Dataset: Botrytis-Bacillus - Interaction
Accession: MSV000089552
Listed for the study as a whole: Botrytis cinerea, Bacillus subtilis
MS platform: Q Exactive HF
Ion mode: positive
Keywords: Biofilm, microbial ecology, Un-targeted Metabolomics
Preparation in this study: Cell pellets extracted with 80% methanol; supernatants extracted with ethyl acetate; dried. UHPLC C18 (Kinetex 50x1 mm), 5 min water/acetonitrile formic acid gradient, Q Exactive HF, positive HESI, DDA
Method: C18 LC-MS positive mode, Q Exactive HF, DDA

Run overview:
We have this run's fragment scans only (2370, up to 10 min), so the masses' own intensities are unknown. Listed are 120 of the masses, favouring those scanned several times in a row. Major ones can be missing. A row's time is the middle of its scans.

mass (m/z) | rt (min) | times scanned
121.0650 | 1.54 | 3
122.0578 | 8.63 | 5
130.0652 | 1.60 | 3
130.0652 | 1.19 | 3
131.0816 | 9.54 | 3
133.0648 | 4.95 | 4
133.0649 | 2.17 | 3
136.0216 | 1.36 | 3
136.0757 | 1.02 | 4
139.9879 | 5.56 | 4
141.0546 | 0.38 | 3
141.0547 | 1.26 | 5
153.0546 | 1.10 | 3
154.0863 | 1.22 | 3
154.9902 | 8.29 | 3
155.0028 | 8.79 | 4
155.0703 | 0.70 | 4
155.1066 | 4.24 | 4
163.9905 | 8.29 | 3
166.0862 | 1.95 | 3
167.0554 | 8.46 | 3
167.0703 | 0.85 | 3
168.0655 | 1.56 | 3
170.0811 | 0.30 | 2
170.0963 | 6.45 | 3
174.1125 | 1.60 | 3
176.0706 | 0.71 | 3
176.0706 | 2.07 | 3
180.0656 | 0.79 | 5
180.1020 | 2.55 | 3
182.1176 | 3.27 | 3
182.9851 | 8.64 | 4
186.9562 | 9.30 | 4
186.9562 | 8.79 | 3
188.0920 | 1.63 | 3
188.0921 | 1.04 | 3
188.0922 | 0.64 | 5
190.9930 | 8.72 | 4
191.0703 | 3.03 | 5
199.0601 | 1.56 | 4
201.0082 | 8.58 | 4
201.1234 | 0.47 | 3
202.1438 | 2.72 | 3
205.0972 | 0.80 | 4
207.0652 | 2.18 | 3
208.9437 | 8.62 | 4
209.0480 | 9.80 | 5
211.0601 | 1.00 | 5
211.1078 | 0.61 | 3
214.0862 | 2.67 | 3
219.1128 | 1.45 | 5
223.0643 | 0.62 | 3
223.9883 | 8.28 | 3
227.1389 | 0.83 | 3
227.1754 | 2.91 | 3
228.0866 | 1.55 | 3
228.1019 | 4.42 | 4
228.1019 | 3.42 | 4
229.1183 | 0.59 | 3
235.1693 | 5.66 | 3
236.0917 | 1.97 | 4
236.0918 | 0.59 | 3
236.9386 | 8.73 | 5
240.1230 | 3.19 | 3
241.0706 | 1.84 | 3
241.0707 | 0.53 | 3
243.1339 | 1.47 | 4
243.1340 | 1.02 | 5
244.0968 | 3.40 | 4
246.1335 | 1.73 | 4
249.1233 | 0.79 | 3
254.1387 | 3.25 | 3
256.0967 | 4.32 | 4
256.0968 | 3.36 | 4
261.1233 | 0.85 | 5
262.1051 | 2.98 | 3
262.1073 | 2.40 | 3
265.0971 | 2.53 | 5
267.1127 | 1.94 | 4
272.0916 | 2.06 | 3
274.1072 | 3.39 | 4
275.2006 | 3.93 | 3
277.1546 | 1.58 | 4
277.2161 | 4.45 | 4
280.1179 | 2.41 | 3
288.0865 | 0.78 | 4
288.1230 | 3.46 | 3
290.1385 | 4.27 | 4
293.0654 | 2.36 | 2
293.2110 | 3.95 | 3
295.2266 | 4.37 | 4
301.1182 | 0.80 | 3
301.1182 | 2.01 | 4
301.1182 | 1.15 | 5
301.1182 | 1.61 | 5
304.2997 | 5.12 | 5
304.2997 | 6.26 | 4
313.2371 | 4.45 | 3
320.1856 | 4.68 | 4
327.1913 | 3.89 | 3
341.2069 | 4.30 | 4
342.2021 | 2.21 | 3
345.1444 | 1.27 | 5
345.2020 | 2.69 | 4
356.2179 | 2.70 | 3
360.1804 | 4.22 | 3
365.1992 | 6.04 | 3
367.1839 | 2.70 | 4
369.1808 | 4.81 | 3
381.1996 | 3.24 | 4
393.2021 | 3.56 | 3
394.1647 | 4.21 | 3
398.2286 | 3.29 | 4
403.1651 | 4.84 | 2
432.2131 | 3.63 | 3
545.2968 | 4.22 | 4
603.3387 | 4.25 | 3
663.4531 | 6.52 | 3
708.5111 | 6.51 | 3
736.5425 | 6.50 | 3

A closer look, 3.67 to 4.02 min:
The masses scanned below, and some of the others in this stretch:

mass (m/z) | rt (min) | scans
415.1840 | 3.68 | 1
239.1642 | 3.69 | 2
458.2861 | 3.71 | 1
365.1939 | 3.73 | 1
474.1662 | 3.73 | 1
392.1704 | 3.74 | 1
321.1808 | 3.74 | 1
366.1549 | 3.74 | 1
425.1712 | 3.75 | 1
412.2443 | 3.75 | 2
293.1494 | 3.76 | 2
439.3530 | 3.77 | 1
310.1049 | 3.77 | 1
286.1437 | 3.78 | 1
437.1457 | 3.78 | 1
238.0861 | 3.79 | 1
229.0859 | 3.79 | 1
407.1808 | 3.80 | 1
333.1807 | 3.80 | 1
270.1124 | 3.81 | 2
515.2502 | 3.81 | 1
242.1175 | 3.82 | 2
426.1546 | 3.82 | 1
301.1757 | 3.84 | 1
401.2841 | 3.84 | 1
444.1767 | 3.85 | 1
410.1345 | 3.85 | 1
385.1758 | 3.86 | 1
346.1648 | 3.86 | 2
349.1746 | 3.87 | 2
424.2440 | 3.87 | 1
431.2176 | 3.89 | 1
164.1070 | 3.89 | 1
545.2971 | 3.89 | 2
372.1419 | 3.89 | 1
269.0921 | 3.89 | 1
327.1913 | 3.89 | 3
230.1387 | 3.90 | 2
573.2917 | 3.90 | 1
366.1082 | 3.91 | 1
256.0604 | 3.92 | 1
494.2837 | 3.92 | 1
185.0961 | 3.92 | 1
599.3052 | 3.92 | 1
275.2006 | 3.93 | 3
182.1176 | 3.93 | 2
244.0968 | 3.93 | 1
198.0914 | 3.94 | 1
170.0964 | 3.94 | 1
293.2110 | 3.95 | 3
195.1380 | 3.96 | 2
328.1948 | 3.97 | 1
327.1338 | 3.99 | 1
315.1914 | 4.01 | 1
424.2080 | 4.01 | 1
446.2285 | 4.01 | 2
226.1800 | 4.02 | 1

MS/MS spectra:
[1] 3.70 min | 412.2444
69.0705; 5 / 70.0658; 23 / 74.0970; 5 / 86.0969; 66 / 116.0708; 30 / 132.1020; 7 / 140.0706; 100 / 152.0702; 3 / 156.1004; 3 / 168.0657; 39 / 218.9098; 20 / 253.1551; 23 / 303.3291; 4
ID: Likely formula C20H33N3O6 ([M+H]+, ion C20H34N3O6+). Estimated probability 0.96.
Peaks: 253.1551 = C13H21N2O3+; 168.0657 = C8H10NO3+; 140.0706 = C7H10NO2+; 132.1020 = C6H14NO2+; 116.0708 = C5H10NO2+; 86.0969 = C5H12N+; 74.0970 = C4H12N+; 70.0658 = C4H8N+; 69.0705 = C5H9+

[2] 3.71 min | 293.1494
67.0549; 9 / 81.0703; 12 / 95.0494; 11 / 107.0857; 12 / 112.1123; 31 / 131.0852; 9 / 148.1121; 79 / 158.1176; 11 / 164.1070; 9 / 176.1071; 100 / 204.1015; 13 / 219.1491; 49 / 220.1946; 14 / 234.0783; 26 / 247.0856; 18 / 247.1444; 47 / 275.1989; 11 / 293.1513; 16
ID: Ion formula C15H21N2O4+; adduct and structure open. Estimated probability 0.93.
Peaks: 293.1513 = precursor; 247.1444 = C14H19N2O2+ (loss of CH2O2); 219.1491 = C13H19N2O+ (loss of C2H2O3); 204.1015 = C12H14NO2+ (loss of C3H7NO2); 176.1071 = C11H14NO+; 164.1070 = C10H14NO+; 158.1176 = C8H16NO2+; 148.1121 = C10H14N+; 131.0852 = C10H11+; 112.1123 = C7H14N+; 107.0857 = C8H11+; 95.0494 = C6H7O+; 81.0703 = C6H9+; 67.0549 = C5H7+

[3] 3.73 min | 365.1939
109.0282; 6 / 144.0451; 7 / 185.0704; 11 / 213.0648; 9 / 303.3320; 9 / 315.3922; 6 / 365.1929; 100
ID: Best ion formula, uncertain: C18H30NaO6+. Another ion of the same compound would help confirm this.

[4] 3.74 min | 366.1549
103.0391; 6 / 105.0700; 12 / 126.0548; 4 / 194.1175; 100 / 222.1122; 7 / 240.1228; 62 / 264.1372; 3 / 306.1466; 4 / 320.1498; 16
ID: Likely formula C18H23NO7 ([M+H]+, ion C18H24NO7+). Estimated probability 0.82. Likely class: Carboxylic acids and derivatives.
Peaks: 320.1498 = C17H22NO5+ (loss of CH2O2); 240.1228 = C12H18NO4+; 222.1122 = C12H16NO3+; 194.1175 = C11H16NO2+; 126.0548 = C6H8NO2+; 105.0700 = C8H9+; 103.0391 = C4H7O3+

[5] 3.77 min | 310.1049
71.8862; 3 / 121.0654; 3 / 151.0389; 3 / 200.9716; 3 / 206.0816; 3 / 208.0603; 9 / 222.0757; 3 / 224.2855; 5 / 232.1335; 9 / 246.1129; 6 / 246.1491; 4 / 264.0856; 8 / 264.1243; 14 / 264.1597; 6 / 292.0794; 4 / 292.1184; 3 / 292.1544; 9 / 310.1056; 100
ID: Ion formula C16H17NNaO4+; adduct and structure open. Another ion of the same compound would help confirm this.

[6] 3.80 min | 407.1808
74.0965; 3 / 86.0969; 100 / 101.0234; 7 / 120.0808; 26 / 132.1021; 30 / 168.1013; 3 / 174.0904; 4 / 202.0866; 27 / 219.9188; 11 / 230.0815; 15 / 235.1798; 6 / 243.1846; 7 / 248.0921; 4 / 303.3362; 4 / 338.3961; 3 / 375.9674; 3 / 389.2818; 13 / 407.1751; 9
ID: Likely formula C20H26N2O7 ([M+H]+, ion C20H27N2O7+). Estimated probability 0.88. Likely class: Carboxylic acids and derivatives. This scan alone may not settle the call.
Peaks: 248.0921 = C13H14NO4+; 230.0815 = C13H12NO3+; 202.0866 = C12H12NO2+; 132.1021 = C6H14NO2+; 120.0808 = C8H10N+; 101.0234 = C4H5O3+; 86.0969 = C5H12N+

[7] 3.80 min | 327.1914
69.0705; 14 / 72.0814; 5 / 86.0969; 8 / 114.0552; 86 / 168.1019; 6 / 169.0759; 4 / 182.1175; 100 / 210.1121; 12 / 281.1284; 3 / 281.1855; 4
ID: Likely formula C16H26N2O5 ([M+H]+, ion C16H27N2O5+). Estimated probability 0.94. Likely class: Carboxylic acids and derivatives.
Peaks: 210.1121 = C11H16NO3+; 182.1175 = C10H16NO2+; 168.1019 = C9H14NO2+; 114.0552 = C5H8NO2+; 86.0969 = C5H12N+; 72.0814 = C4H10N+; 69.0705 = C5H9+

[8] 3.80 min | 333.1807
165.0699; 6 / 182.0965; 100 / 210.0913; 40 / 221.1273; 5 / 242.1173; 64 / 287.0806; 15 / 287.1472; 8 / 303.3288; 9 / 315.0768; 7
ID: Best ion formula, uncertain: C18H25N2O4+. Estimated probability 0.66.
Peaks: 242.1173 = C15H16NO2+ (loss of C3H9NO2); 182.0965 = C13H12N+; 165.0699 = C13H9+

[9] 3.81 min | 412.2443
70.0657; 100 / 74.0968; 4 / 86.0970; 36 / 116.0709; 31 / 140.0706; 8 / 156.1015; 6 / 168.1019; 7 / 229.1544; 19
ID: Tentatively CCCNC(=O)C1OC1C(=O)NC(C(=O)N1CCCC1C(=O)OCC)C(C)CC or a related isomer (C20H33N3O6, [M+H]+). Estimated probability 0.51.
Peaks: 229.1544 = C11H21N2O3+; 168.1019 = C9H14NO2+; 156.1015 = C8H14NO2+; 140.0706 = C7H10NO2+; 116.0709 = C5H10NO2+; 86.0970 = C5H12N+; 74.0968 = C4H12N+; 70.0657 = C4H8N+

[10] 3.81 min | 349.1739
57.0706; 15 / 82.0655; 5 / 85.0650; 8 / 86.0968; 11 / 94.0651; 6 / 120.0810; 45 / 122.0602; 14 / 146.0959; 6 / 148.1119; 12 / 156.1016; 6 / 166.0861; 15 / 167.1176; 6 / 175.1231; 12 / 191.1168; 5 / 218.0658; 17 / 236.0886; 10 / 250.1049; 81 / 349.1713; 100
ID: Elutes with scan 7, and the two masses fit one molecule, C16H26N2O5, as [M+H]+ there and [M+Na]+ here. Going by this scan only: By mass alone: 122.0602 C7H8NO+, 120.0810 C8H10N+, 94.0651 C6H8N+, 86.0968 C5H12N+, 85.0650 C5H9O+, 82.0655 C5H8N+. Often a marker: 120.0810 (phenylalanine immonium); isomers are possible. No formula scored well. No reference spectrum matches.

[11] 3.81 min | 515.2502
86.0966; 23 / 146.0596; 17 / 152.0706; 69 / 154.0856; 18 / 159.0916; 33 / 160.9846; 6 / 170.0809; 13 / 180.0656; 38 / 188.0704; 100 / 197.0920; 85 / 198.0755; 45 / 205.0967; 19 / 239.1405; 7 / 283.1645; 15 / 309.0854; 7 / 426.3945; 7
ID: By mass alone: 152.0706 C8H10NO2+, 86.0966 C5H12N+. Often a marker: 86.0966 (leucine or isoleucine immonium); isomers are possible. No formula scored well. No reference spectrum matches.

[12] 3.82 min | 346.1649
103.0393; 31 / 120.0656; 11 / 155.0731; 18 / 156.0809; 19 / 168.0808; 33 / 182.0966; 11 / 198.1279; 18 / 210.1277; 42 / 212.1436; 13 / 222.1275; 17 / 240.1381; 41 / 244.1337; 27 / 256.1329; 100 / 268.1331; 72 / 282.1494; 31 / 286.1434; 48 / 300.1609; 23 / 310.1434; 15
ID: Likely formula C19H23NO5 ([M+H]+, ion C19H24NO5+). Estimated probability 0.90.
Peaks: 300.1609 = C18H22NO3+ (loss of CH2O2); 282.1494 = C18H20NO2+ (loss of CH2O2 + H2O); 268.1331 = C17H18NO2+ (loss of C2H6O3); 256.1329 = C16H18NO2+ (loss of C3H6O3); 244.1337 = C15H18NO2+; 240.1381 = C16H18NO+; 222.1275 = C16H16N+; 212.1436 = C15H18N+; 210.1277 = C15H16N+; 198.1279 = C14H16N+; 182.0966 = C13H12N+; 168.0808 = C12H10N+; 156.0809 = C11H10N+; 155.0731 = C11H9N+•; 120.0656 = C4H10NO3+; 103.0393 = C4H7O3+

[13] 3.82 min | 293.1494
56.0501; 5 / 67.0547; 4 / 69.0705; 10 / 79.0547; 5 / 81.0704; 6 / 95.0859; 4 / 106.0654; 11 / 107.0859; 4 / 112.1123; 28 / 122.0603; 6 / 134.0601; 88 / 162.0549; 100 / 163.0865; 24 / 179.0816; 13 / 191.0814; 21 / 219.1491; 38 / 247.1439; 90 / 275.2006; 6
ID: Likely formula C15H20N2O4 ([M+H]+, ion C15H21N2O4+). Estimated probability 0.90. Likely class: Carboxylic acids and derivatives.
Peaks: 247.1439 = C14H19N2O2+ (loss of CH2O2); 219.1491 = C13H19N2O+ (loss of C2H2O3); 191.0814 = C10H11N2O2+; 179.0816 = C9H11N2O2+; 163.0865 = C9H11N2O+; 162.0549 = C9H8NO2+; 134.0601 = C8H8NO+; 122.0603 = C7H8NO+; 112.1123 = C7H14N+; 107.0859 = C8H11+; 106.0654 = C7H8N+; 81.0704 = C6H9+; 79.0547 = C6H7+; 69.0705 = C5H9+; 67.0547 = C5H7+; 56.0501 = C3H6N+

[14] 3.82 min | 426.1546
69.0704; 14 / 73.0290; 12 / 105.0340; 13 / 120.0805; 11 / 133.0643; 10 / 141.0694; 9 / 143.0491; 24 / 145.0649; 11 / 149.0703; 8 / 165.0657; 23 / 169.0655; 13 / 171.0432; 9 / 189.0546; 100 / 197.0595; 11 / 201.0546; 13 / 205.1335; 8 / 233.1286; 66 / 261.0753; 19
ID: Likely formula C23H23NO7 ([M+H]+, ion C23H24NO7+). Estimated probability 0.77.
Peaks: 201.0546 = C12H9O3+; 197.0595 = C13H9O2+; 189.0546 = C11H9O3+; 169.0655 = C12H9O+; 145.0649 = C10H9O+; 143.0491 = C10H7O+; 141.0694 = C11H9+; 133.0643 = C9H9O+; 120.0805 = C8H10N+; 105.0340 = C7H5O+; 73.0290 = C3H5O2+; 69.0704 = C5H9+

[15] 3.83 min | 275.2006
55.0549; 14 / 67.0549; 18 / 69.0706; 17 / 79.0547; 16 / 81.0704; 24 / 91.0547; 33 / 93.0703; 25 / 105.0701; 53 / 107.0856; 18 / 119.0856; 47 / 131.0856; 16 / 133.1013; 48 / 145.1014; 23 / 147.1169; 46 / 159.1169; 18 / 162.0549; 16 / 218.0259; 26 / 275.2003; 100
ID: Ion formula C18H27O2+; adduct and structure open. Estimated probability 1.00. Likely class: Fatty Acyls.
Peaks: 275.2003 = precursor; 159.1169 = C12H15+; 147.1169 = C11H15+; 145.1014 = C11H13+; 133.1013 = C10H13+; 131.0856 = C10H11+; 119.0856 = C9H11+; 107.0856 = C8H11+; 105.0701 = C8H9+; 93.0703 = C7H9+; 91.0547 = C7H7+; 81.0704 = C6H9+; 79.0547 = C6H7+; 69.0706 = C5H9+; 67.0549 = C5H7+; 55.0549 = C4H7+

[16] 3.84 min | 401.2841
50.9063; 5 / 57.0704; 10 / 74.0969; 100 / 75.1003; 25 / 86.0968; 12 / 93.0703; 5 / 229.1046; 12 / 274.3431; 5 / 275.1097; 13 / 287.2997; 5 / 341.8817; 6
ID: By mass alone: 93.0703 C7H9+, 86.0968 C5H12N+, 74.0969 C4H12N+, 57.0704 C4H9+. No formula scored well. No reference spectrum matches.

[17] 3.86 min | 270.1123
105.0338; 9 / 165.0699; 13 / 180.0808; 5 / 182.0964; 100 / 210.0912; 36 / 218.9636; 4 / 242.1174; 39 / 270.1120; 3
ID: Likely formula C16H15NO3 ([M+H]+, ion C16H16NO3+). Estimated probability 0.98.
Peaks: 270.1120 = precursor; 242.1174 = C15H16NO2+ (loss of CO); 210.0912 = C14H12NO+ (loss of C2H4O2); 182.0964 = C13H12N+ (loss of C3H4O3); 180.0808 = C13H10N+ (loss of C3H6O3); 165.0699 = C13H9+; 105.0338 = C7H5O+

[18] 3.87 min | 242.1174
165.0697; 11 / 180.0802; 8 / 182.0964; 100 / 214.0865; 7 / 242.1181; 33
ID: Likely formula C15H15NO2 ([M+H]+, ion C15H16NO2+). Estimated probability 0.97.
Peaks: 242.1181 = precursor; 214.0865 = C13H12NO2+ (loss of C2H4); 182.0964 = C13H12N+ (loss of C2H4O2); 180.0802 = C13H10N+ (loss of C2H6O2); 165.0697 = C13H9+ (loss of C2H7NO2)

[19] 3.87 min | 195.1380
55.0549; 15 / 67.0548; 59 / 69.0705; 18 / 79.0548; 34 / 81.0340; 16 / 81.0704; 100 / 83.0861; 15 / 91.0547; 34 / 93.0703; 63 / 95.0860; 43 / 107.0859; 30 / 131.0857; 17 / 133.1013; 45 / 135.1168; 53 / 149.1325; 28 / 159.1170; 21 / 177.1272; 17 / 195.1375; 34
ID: Ion formula C12H19O2+; adduct and structure open. Estimated probability 1.00.
Peaks: 195.1375 = precursor; 177.1272 = C12H17O+ (loss of H2O); 159.1170 = C12H15+ (loss of 2 H2O); 149.1325 = C11H17+ (loss of CH2O2); 135.1168 = C10H15+ (loss of C2H4O2); 133.1013 = C10H13+ (loss of C2H6O2); 131.0857 = C10H11+; 107.0859 = C8H11+ (loss of C4H8O2); 95.0860 = C7H11+; 93.0703 = C7H9+; 91.0547 = C7H7+; 83.0861 = C6H11+; 81.0704 = C6H9+; 81.0340 = C5H5O+; 79.0548 = C6H7+; 69.0705 = C5H9+; 67.0548 = C5H7+; 55.0549 = C4H7+

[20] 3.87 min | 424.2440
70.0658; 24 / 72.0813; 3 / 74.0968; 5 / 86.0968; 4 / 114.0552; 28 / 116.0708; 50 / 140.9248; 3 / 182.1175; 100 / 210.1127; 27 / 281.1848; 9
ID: Likely formula C21H33N3O6 ([M+H]+, ion C21H34N3O6+). Estimated probability 0.82. Likely class: Carboxylic acids and derivatives.
Peaks: 210.1127 = C11H16NO3+; 182.1175 = C10H16NO2+; 116.0708 = C5H10NO2+; 114.0552 = C5H8NO2+; 74.0968 = C4H12N+; 70.0658 = C4H8N+

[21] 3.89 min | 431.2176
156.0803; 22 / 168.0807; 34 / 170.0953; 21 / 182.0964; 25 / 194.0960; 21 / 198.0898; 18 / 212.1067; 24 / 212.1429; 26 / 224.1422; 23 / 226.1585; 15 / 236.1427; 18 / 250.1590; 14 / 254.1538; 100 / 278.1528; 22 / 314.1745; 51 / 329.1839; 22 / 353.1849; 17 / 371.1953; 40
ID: Likely formula C23H30N2O6 ([M+H]+, ion C23H31N2O6+). Estimated probability 0.82.
Peaks: 353.1849 = C18H27NO6+•; 329.1839 = C16H27NO6+•; 278.1528 = C16H22O4+•; 254.1538 = C17H20NO+; 250.1590 = C18H20N+; 212.1429 = C15H18N+; 212.1067 = C14H14NO+; 198.0898 = C10H14O4+•; 194.0960 = C14H12N+; 182.0964 = C13H12N+; 168.0807 = C12H10N+; 156.0803 = C11H10N+

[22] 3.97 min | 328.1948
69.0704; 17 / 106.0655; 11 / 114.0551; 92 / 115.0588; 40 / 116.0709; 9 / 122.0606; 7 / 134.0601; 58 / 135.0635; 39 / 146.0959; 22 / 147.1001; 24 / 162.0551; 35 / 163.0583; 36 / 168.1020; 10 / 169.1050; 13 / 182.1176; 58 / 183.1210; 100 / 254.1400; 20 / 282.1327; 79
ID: Ion formula C16H27N2O5+; adduct and structure open. What was isolated is the M+1 isotope of that ion.

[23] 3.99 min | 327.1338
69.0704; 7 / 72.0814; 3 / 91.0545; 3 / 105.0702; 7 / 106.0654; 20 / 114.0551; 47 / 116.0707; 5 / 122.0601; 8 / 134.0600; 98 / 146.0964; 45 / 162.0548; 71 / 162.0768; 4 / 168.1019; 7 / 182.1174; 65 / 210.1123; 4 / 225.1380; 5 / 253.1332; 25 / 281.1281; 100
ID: Likely formula C18H18N2O4 ([M+H]+, ion C18H19N2O4+). Estimated probability 0.87. Likely class: Carboxylic acids and derivatives.
Peaks: 253.1332 = C16H17N2O+ (loss of C2H2O3); 168.1019 = C9H14NO2+; 162.0768 = C6H12NO4+; 162.0548 = C9H8NO2+; 146.0964 = C10H12N+; 134.0600 = C8H8NO+; 122.0601 = C7H8NO+; 116.0707 = C5H10NO2+; 114.0551 = C5H8NO2+; 106.0654 = C7H8N+; 105.0702 = C8H9+; 69.0704 = C5H9+

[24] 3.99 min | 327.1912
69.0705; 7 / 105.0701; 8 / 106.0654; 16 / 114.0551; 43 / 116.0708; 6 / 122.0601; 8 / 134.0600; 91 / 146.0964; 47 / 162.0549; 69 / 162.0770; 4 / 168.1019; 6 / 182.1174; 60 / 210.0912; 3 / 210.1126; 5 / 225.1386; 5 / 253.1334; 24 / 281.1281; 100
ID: Likely formula C16H26N2O5 ([M+H]+, ion C16H27N2O5+). This scan alone may not settle the call. Estimated probability 0.91.
Peaks: 225.1386 = C15H17N2+; 210.1126 = C11H16NO3+; 182.1174 = C10H16NO2+; 168.1019 = C9H14NO2+; 162.0770 = C6H12NO4+; 162.0549 = C9H8NO2+; 146.0964 = C10H12N+; 134.0600 = C8H8NO+; 122.0601 = C7H8NO+; 116.0708 = C5H10NO2+; 114.0551 = C5H8NO2+; 106.0654 = C7H8N+; 105.0701 = C8H9+; 69.0705 = C5H9+

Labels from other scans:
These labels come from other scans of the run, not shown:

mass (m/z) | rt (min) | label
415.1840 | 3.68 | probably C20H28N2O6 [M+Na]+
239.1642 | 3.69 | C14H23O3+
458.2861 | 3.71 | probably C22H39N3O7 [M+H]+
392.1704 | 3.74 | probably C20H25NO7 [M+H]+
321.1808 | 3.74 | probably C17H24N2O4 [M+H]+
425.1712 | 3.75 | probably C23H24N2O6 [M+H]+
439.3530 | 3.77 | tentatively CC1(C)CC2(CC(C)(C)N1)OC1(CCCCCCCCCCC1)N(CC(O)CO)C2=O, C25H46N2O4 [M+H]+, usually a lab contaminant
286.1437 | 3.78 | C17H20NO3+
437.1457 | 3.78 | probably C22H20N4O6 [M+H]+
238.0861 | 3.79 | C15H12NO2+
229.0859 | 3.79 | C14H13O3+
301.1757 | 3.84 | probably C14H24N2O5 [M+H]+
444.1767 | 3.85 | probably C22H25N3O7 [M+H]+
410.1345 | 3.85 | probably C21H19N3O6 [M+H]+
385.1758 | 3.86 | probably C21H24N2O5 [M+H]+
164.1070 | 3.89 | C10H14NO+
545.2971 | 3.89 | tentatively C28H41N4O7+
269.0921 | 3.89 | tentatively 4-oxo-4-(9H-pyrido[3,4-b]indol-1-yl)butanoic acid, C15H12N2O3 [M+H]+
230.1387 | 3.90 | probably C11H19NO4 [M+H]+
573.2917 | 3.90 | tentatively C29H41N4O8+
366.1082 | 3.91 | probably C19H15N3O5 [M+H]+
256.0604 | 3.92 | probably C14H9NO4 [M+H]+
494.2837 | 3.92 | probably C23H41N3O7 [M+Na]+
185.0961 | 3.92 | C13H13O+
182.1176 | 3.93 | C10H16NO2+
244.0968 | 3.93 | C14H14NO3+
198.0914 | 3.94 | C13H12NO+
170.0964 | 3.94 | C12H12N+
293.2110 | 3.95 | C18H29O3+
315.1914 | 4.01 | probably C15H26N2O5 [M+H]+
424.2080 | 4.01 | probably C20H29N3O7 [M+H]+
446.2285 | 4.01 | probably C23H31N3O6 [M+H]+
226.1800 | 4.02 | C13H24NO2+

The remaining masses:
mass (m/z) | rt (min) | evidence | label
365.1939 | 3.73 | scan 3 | tentatively C18H30NaO6+
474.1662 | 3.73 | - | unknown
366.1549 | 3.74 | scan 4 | probably C18H23NO7 [M+H]+
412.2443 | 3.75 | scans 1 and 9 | tentatively CCCNC(=O)C1OC1C(=O)NC(C(=O)N1CCCC1C(=O)OCC)C(C)CC or an isomer, C20H33N3O6 [M+H]+
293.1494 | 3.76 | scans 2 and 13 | probably C15H20N2O4 [M+H]+
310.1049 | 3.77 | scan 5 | probably C16H17NNaO4+
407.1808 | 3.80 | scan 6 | probably C20H26N2O7 [M+H]+
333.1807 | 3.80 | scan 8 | tentatively C18H25N2O4+
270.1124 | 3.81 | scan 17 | probably C16H15NO3 [M+H]+
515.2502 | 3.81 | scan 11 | unknown
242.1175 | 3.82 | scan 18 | probably C15H15NO2 [M+H]+
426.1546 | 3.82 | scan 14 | probably C23H23NO7 [M+H]+
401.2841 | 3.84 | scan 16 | unknown
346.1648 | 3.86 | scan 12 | probably C19H23NO5 [M+H]+
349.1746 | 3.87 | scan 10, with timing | probably [M+Na]+ of the molecule that gives 327.1913 (C16H26N2O5)
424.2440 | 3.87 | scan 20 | probably C21H33N3O6 [M+H]+
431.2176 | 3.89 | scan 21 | probably C23H30N2O6 [M+H]+
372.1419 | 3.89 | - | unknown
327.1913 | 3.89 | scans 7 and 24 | probably C16H26N2O5 [M+H]+
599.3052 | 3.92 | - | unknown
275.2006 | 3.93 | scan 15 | C18H27O2+
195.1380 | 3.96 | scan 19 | C12H19O2+
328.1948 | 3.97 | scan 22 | perhaps an isotope peak of C16H27N2O5+
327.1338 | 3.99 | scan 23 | probably C18H18N2O4 [M+H]+

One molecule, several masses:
- At 3.89 min, 2 masses probably come from one molecule, C16H26N2O5: 327.1913 [M+H]+ and 349.1746 [M+Na]+.